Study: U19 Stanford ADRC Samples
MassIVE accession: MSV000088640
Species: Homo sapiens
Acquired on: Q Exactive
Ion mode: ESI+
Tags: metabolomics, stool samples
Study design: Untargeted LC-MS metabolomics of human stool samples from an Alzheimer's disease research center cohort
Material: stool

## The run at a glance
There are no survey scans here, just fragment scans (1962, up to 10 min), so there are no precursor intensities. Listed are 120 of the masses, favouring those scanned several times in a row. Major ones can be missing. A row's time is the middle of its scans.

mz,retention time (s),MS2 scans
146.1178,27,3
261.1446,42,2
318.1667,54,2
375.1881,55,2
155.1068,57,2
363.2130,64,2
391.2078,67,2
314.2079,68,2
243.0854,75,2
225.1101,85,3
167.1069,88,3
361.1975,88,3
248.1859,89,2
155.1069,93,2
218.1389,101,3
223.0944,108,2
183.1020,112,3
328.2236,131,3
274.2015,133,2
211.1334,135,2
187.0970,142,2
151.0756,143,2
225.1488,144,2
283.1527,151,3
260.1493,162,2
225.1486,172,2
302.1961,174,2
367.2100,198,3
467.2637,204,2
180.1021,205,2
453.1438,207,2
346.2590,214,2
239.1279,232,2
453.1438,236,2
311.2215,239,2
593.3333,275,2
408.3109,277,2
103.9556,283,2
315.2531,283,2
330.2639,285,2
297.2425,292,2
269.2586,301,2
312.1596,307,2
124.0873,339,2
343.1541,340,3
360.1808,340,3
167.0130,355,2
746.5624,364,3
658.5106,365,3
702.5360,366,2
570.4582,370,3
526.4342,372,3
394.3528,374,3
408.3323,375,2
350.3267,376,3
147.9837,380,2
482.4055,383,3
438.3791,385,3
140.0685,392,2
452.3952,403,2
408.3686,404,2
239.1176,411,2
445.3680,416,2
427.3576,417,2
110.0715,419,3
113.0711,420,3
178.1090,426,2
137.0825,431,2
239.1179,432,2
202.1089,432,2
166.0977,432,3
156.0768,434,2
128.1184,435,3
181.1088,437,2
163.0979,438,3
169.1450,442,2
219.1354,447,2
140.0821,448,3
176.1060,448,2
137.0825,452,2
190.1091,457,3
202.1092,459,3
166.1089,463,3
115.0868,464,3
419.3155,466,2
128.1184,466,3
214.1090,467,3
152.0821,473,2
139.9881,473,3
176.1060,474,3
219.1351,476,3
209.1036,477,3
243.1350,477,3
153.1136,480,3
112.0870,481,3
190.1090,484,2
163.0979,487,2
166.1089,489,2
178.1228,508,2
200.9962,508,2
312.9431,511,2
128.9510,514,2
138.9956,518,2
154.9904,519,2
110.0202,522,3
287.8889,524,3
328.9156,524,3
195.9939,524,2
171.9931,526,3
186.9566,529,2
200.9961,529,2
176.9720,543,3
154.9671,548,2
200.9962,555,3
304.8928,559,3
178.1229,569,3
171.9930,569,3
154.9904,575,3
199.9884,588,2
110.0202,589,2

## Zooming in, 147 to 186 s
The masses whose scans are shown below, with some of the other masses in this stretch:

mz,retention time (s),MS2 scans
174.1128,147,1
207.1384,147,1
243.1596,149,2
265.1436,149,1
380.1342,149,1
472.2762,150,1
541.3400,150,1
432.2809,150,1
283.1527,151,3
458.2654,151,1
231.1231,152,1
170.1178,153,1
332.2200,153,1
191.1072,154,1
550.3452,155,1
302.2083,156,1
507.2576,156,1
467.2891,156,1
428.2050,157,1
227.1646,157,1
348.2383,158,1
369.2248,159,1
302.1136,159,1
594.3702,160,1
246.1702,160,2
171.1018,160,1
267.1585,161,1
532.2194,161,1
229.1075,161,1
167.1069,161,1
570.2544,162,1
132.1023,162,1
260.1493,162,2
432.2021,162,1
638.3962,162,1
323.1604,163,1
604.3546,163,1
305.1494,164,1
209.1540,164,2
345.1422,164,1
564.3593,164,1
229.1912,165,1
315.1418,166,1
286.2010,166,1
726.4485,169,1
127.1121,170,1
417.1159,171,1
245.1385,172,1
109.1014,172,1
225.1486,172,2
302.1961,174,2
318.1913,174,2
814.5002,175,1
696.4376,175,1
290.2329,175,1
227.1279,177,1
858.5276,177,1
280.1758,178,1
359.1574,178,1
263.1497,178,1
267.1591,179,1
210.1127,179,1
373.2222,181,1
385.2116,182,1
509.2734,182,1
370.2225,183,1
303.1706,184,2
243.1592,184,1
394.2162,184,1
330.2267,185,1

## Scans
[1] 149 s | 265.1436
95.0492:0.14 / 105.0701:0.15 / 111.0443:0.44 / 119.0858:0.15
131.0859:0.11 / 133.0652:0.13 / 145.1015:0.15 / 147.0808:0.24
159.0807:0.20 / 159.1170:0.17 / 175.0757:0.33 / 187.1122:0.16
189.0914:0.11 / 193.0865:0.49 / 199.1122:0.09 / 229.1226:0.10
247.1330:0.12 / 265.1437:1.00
Peaks explained: 193.0865 C11H13O3+, 175.0757 C11H11O2+, 111.0443 C6H7O2+. Composition C15H21O4+; not identified further. (p = 1.00)

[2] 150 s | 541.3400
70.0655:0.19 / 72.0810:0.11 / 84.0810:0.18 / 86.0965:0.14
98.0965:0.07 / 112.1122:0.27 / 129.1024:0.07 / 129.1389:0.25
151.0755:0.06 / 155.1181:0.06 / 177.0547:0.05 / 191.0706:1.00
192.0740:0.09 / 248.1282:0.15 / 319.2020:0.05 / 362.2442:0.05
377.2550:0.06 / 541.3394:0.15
Likely formula C30H44N4O5 ([M+H]+, ion C30H45N4O5+). (p = 0.87)

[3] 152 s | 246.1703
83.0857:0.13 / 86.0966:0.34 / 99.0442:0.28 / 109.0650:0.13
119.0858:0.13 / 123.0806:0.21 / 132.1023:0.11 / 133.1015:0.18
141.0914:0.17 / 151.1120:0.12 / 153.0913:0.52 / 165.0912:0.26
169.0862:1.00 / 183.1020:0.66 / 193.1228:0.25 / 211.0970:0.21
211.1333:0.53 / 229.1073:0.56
Composition C12H24NO4+; not identified further. (p = 1.00)

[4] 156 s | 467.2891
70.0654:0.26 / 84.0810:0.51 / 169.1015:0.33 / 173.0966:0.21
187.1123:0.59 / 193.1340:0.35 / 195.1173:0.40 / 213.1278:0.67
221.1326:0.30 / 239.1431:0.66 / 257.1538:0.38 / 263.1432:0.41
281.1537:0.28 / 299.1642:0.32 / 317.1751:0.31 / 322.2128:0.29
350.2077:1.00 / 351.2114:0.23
Low-mass fragments fit 169.1015 C13H13+, 84.0810 C5H10N+, 70.0654 C4H8N+. Often a marker: 84.0810 (lysine or pipecolate immonium), 70.0654 (proline immonium); isomers are possible.

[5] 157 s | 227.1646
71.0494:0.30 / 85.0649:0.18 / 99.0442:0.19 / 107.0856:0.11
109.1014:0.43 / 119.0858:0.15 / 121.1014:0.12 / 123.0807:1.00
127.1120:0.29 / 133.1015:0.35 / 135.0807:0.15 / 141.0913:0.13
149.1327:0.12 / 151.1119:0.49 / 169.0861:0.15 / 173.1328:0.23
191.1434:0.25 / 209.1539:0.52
Level 3: related to the [M+H]+ ion of 7-methylidene-10-oxo-4-propan-2-ylundec-5-enoic acid, C=C(C=CC(CCC(=O)O)C(C)C)CCC(C)=O, with -C2H2 (-26.0157 Da). (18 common, 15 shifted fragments) So [M+H]+ of C13H22O3. The scaffold is a hypothesis.

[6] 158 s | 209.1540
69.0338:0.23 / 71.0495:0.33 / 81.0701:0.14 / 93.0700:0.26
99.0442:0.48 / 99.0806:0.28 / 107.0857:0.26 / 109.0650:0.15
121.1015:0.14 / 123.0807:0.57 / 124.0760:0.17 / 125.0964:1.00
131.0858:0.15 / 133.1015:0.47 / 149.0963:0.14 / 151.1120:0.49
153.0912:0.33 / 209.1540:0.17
Fragment formulas: 151.1120 C10H15O+, 125.0964 C8H13O+, 123.0807 C8H11O+. Composition C13H21O2+; not identified further. (p = 1.00)

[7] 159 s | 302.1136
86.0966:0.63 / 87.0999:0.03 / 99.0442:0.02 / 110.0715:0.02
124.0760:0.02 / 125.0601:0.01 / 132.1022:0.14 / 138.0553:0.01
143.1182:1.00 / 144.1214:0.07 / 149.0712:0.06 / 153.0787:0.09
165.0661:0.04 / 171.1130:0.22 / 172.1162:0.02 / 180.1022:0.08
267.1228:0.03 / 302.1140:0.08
Low-mass fragments fit 132.1022 C6H14NO2+, 86.0966 C5H12N+. Often a marker: 86.0966 (leucine or isoleucine immonium); isomers are possible. Tentative formulas, best first: C15H16N3O4+ 0.77. Top candidate: [M+H]+ of C15H15N3O4.

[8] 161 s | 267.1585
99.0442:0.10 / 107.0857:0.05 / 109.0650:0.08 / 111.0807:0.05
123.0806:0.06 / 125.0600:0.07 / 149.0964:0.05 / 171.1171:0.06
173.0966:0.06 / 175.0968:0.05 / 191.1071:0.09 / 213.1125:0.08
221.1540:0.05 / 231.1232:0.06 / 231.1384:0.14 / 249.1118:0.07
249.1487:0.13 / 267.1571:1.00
Precursor loses H2O to 249.1487, 2 H2O to 231.1384, CH2O2 to 221.1540. Tentative formulas, best first: C15H23O4+ 0.87. Under C15H23O4+: assigned ions: 249.1487 C15H21O3+, 231.1384 C15H19O2+, 191.1071 C12H15O2+, 99.0442 C5H7O2+.

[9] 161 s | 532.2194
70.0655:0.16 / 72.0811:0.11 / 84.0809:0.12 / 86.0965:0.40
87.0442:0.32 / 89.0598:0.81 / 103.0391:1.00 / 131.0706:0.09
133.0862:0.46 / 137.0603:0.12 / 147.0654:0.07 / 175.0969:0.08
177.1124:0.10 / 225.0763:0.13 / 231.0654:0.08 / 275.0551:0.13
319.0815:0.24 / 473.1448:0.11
Low-mass fragments fit 133.0862 C6H13O3+, 103.0391 C4H7O3+, 89.0598 C4H9O2+, 87.0442 C4H7O2+, 86.0965 C5H12N+. Often a marker: 133.0862 (polyethylene glycol unit), 89.0598 (polyethylene glycol unit), 86.0965 (leucine or isoleucine immonium); isomers are possible. Tentative formulas, best first: C27H34NO10+ 0.31.

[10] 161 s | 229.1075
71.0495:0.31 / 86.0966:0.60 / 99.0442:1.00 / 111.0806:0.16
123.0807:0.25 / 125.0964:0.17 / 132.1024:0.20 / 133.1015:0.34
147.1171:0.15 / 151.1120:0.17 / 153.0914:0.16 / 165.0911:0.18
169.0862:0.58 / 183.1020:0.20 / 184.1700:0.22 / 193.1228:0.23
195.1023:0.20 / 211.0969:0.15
Precursor loses H2O to 211.0969, CH2O2 to 183.1020, C2H4O2 to 169.0862, CH2O2 + H2O to 165.0911. Low-mass fragments fit 151.1120 C10H15O+, 123.0807 C8H11O+, 99.0442 C5H7O2+, 86.0966 C5H12N+, 71.0495 C4H7O+. Often a marker: 86.0966 (leucine or isoleucine immonium); isomers are possible.

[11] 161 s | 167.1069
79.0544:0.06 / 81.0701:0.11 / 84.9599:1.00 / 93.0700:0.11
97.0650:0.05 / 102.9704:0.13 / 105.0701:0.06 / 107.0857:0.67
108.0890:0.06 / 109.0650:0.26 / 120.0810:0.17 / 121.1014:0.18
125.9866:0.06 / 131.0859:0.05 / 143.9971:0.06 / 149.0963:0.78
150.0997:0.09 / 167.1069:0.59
Precursor loses H2O to 149.0963, CH2O2 to 121.1014, C2H4O2 to 107.0857. Low-mass fragments fit 149.0963 C10H13O+, 121.1014 C9H13+, 120.0810 C8H10N+, 109.0650 C7H9O+, 107.0857 C8H11+. Often a marker: 120.0810 (phenylalanine immonium); isomers are possible.

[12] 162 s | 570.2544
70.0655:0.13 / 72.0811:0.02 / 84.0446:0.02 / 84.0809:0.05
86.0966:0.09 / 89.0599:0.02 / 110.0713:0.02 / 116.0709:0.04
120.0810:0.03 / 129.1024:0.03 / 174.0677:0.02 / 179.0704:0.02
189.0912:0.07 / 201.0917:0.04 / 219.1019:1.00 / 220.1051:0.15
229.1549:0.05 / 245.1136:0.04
[M+NH4]+ of C27H36O12; a weak lead is 5'-Methoxyisolariciresinol 3alpha-O-beta-glucopyranoside, COc1cc2c(cc1O)C(c1cc(OC)c(O)c(OC)c1)C(COC1OC(CO)C(O)C(O)C1O)C(CO)C2 or something close to it. (p = 0.52)

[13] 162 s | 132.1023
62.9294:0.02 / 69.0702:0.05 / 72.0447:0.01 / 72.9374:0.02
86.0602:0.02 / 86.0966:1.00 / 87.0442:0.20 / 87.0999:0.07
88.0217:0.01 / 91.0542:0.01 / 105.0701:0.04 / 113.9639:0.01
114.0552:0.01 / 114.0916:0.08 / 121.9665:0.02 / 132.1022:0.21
Composition C6H14NO2+; not identified further. (p = 1.00)

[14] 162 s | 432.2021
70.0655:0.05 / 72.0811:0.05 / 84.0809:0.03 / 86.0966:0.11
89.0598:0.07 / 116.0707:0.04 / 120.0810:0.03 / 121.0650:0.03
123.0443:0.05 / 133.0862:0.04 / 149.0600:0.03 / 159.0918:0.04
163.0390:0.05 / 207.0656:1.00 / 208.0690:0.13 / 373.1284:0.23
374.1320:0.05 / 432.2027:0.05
Precursor loses C3H9N to 373.1284. Tentative composition C23H30NO7+. (p = 0.51)

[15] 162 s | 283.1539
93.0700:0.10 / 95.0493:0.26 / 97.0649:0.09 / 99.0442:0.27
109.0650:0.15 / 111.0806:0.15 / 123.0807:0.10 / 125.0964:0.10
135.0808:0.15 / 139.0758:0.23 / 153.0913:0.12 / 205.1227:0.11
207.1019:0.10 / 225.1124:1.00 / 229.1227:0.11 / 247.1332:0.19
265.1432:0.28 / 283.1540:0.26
Composition C15H23O5+; not identified further. This ion alone may not settle the call. (p = 0.98)

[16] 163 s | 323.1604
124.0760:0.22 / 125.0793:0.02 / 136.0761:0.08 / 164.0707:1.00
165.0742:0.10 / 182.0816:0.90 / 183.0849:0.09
Tentative composition C16H23N2O5+. (p = 0.51)

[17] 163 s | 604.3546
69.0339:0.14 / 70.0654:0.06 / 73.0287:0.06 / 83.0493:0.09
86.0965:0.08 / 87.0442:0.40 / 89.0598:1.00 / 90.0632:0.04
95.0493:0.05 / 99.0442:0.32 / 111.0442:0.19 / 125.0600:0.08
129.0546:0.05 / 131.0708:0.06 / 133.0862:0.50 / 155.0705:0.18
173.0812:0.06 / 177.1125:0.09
Assigned ions: 133.0862 C6H13O3+, 89.0598 C4H9O2+. Likely formula C26H50O14 ([M+NH4]+, ion C26H54NO14+). (p = 0.90).
Candidates for C26H50O14 [M+NH4]+, with the chance of each:
  0.11 OCCOCCOCCOCCOCCOC1COC2C(OCCOCCOCCOCCOCCO)COC12 (in silico)
  0.04 OCCOCCOCCOCCOCCOCCOC1COC2C(OCCOCCOCCOCCO)COC12 (in silico)
  0.85 something else

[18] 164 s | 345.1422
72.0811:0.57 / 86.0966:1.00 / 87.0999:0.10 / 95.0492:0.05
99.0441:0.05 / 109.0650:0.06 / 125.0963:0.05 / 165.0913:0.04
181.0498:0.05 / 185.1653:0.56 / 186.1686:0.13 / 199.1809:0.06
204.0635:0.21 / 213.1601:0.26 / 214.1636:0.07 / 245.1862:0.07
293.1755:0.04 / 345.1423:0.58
Tentative composition C16H22N2NaO5+. This ion alone may not settle the call. (p = 0.66)

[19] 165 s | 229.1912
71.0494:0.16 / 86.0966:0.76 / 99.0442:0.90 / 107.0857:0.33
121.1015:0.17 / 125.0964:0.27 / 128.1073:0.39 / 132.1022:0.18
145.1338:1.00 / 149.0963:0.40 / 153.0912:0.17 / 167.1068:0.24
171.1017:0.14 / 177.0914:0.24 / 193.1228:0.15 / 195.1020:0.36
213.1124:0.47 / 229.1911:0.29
Tentative composition C12H25N2O2+. (p = 0.58).
Candidates for C12H24N2O2 [M+H]+, with the chance of each:
  0.08 CC(=O)NCCCCCNC(=O)CC(C)C (in silico)
  0.05 CCCCC(=O)NCCCCCNC(C)=O (in silico)
  0.87 something else

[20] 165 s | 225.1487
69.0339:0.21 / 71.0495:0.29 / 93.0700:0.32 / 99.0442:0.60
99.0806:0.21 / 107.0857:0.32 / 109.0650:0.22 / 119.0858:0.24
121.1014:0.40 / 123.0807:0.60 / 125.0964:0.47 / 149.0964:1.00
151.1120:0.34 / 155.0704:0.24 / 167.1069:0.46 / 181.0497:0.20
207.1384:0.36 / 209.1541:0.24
Assigned ions: 149.0964 C10H13O+, 123.0807 C8H11O+, 99.0442 C5H7O2+. Composition C13H21O3+; not identified further. (p = 1.00)

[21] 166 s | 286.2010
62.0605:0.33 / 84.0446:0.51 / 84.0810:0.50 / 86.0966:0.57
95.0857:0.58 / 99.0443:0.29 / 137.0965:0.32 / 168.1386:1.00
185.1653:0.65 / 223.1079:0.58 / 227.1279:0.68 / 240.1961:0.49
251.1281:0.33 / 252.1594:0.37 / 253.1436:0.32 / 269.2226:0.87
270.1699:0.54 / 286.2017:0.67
Precursor loses CH2O2 to 240.1961, C3H9N to 227.1279. Tentative composition C15H28NO4+. (p = 0.84)

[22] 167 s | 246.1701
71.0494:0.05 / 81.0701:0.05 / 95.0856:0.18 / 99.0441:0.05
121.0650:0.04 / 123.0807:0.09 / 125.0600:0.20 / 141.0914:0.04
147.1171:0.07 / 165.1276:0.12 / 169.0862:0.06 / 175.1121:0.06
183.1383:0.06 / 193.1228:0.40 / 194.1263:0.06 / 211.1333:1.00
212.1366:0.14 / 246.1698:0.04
Fragment formulas: 211.1333 C12H19O3+, 193.1228 C12H17O2+, 125.0600 C7H9O2+, 95.0856 C7H11+. Likely formula C12H20O4 ([M+NH4]+, ion C12H24NO4+). (p = 0.97)

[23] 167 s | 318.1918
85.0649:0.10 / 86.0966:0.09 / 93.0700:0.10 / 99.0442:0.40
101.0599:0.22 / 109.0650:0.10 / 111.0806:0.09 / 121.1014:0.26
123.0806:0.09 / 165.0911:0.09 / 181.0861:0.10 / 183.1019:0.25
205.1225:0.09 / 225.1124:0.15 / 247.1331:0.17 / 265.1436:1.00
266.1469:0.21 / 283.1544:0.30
Peaks explained: 283.1544 C15H23O5+, 265.1436 C15H21O4+, 121.1014 C9H13+, 99.0442 C5H7O2+. Likely formula C15H24O6 ([M+NH4]+, ion C15H28NO6+). (p = 0.98)

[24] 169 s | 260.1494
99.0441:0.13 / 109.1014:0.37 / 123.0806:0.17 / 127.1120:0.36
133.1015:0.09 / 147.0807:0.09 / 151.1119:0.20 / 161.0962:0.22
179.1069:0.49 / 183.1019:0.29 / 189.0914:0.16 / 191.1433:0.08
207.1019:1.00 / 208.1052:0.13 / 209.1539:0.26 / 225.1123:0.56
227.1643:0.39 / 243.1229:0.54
Assigned product ions: 243.1229 C12H19O5+, 225.1123 C12H17O4+, 207.1019 C12H15O3+, 179.1069 C11H15O2+. Likely formula C12H18O5 ([M+NH4]+, ion C12H22NO5+). (p = 0.96)

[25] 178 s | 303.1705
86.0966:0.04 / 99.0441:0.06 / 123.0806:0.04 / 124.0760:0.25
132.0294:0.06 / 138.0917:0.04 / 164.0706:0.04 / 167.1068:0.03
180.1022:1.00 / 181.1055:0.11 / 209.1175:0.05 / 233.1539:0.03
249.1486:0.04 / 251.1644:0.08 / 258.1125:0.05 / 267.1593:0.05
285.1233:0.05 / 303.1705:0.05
Tentative composition C17H23N2O3+. (p = 0.53)

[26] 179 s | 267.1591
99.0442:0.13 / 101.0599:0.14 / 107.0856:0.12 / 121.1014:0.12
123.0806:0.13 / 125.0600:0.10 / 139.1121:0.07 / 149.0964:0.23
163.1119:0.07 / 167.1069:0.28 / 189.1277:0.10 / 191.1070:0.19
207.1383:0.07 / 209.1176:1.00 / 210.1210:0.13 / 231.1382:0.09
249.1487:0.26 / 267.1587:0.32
Composition C15H23O4+; not identified further. (p = 1.00)

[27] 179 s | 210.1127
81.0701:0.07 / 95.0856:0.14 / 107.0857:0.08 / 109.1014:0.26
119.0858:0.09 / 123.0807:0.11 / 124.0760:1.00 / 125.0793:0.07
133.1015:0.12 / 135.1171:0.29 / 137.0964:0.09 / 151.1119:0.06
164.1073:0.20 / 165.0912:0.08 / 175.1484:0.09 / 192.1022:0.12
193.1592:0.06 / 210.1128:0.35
Composition C11H16NO3+; not identified further. (p = 0.97)

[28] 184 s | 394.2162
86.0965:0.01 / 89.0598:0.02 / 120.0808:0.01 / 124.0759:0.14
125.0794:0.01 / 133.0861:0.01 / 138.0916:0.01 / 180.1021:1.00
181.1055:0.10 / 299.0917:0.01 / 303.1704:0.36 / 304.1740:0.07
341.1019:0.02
Tentative formulas, best first: C20H32N3O3S+ 0.79. Top candidate: [M+H]+ of C20H31N3O3S. Under C20H32N3O3S+: assigned ions: 303.1704 C17H23N2O3+, 180.1021 C10H14NO2+, 124.0759 C7H10NO+.

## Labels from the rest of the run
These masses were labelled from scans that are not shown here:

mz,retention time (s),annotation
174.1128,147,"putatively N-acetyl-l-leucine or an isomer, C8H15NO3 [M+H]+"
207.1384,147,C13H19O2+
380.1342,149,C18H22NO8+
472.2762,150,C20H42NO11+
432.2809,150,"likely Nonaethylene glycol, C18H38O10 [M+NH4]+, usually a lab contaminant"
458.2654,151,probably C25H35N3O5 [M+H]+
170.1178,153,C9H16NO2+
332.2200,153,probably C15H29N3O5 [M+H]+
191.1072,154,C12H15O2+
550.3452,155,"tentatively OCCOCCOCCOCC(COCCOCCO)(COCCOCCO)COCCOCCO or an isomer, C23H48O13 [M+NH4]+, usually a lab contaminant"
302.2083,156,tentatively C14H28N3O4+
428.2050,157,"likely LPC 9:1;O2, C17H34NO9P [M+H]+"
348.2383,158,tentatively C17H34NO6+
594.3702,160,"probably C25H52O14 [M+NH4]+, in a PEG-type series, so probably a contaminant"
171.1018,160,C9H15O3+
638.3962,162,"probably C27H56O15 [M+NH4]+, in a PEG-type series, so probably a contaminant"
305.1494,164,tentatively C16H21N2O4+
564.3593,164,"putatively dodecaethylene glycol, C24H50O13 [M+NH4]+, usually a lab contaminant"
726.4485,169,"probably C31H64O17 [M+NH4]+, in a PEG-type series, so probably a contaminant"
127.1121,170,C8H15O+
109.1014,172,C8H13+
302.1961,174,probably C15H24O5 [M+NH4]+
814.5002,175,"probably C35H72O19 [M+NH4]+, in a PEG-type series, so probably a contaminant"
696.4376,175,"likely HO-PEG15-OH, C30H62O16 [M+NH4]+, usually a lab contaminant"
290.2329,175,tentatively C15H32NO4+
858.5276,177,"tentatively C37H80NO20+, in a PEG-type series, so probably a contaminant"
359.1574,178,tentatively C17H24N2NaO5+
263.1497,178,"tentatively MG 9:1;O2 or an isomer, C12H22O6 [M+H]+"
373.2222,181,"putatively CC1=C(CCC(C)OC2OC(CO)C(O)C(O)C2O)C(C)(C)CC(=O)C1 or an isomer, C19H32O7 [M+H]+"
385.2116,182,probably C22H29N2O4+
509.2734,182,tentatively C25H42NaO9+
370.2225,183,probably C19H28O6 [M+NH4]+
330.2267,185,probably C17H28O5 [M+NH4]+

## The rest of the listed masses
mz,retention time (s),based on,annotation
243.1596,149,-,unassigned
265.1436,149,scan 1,C15H21O4+
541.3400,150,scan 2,probably C30H44N4O5 [M+H]+
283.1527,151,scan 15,probably C15H23O5+
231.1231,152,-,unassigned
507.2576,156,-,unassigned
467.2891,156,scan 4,unassigned
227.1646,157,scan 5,probably C13H22O3 [M+H]+
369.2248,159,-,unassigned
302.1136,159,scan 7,unassigned
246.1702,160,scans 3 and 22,probably C12H20O4 [M+NH4]+
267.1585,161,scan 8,unassigned
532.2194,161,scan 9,unassigned
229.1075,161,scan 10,unassigned
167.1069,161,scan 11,unassigned
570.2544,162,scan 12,"tentatively 5'-Methoxyisolariciresinol 3alpha-O-beta-glucopyranoside or an isomer, C27H36O12 [M+NH4]+"
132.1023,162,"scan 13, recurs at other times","C6H14NO2+ (perhaps background, or a peak's tail)"
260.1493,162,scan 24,probably C12H18O5 [M+NH4]+
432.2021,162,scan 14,tentatively C23H30NO7+
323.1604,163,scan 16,tentatively C16H23N2O5+
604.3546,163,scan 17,probably C26H50O14 [M+NH4]+
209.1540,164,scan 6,C13H21O2+
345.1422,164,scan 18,tentatively C16H22N2NaO5+
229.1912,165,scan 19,tentatively C12H25N2O2+
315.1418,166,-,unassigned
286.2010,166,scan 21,tentatively C15H28NO4+
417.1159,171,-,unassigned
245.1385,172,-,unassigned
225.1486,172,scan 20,C13H21O3+
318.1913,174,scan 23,probably C15H24O6 [M+NH4]+
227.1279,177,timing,probably [M+H-2H2O]+ of the molecule that gives 263.1497 (tentatively MG 9:1;O2 or an isomer)
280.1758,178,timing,probably [M+NH4]+ of the molecule that gives 263.1497 (tentatively MG 9:1;O2 or an isomer)
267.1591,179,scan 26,C15H23O4+
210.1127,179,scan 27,C11H16NO3+
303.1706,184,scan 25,tentatively C17H23N2O3+
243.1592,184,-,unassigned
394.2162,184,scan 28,unassigned

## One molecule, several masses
- At 178 s, 3 masses probably come from one molecule, tentatively MG 9:1;O2 or an isomer (C12H22O6): 263.1497 [M+H]+, 280.1758 [M+NH4]+ and 227.1279 [M+H-2H2O]+.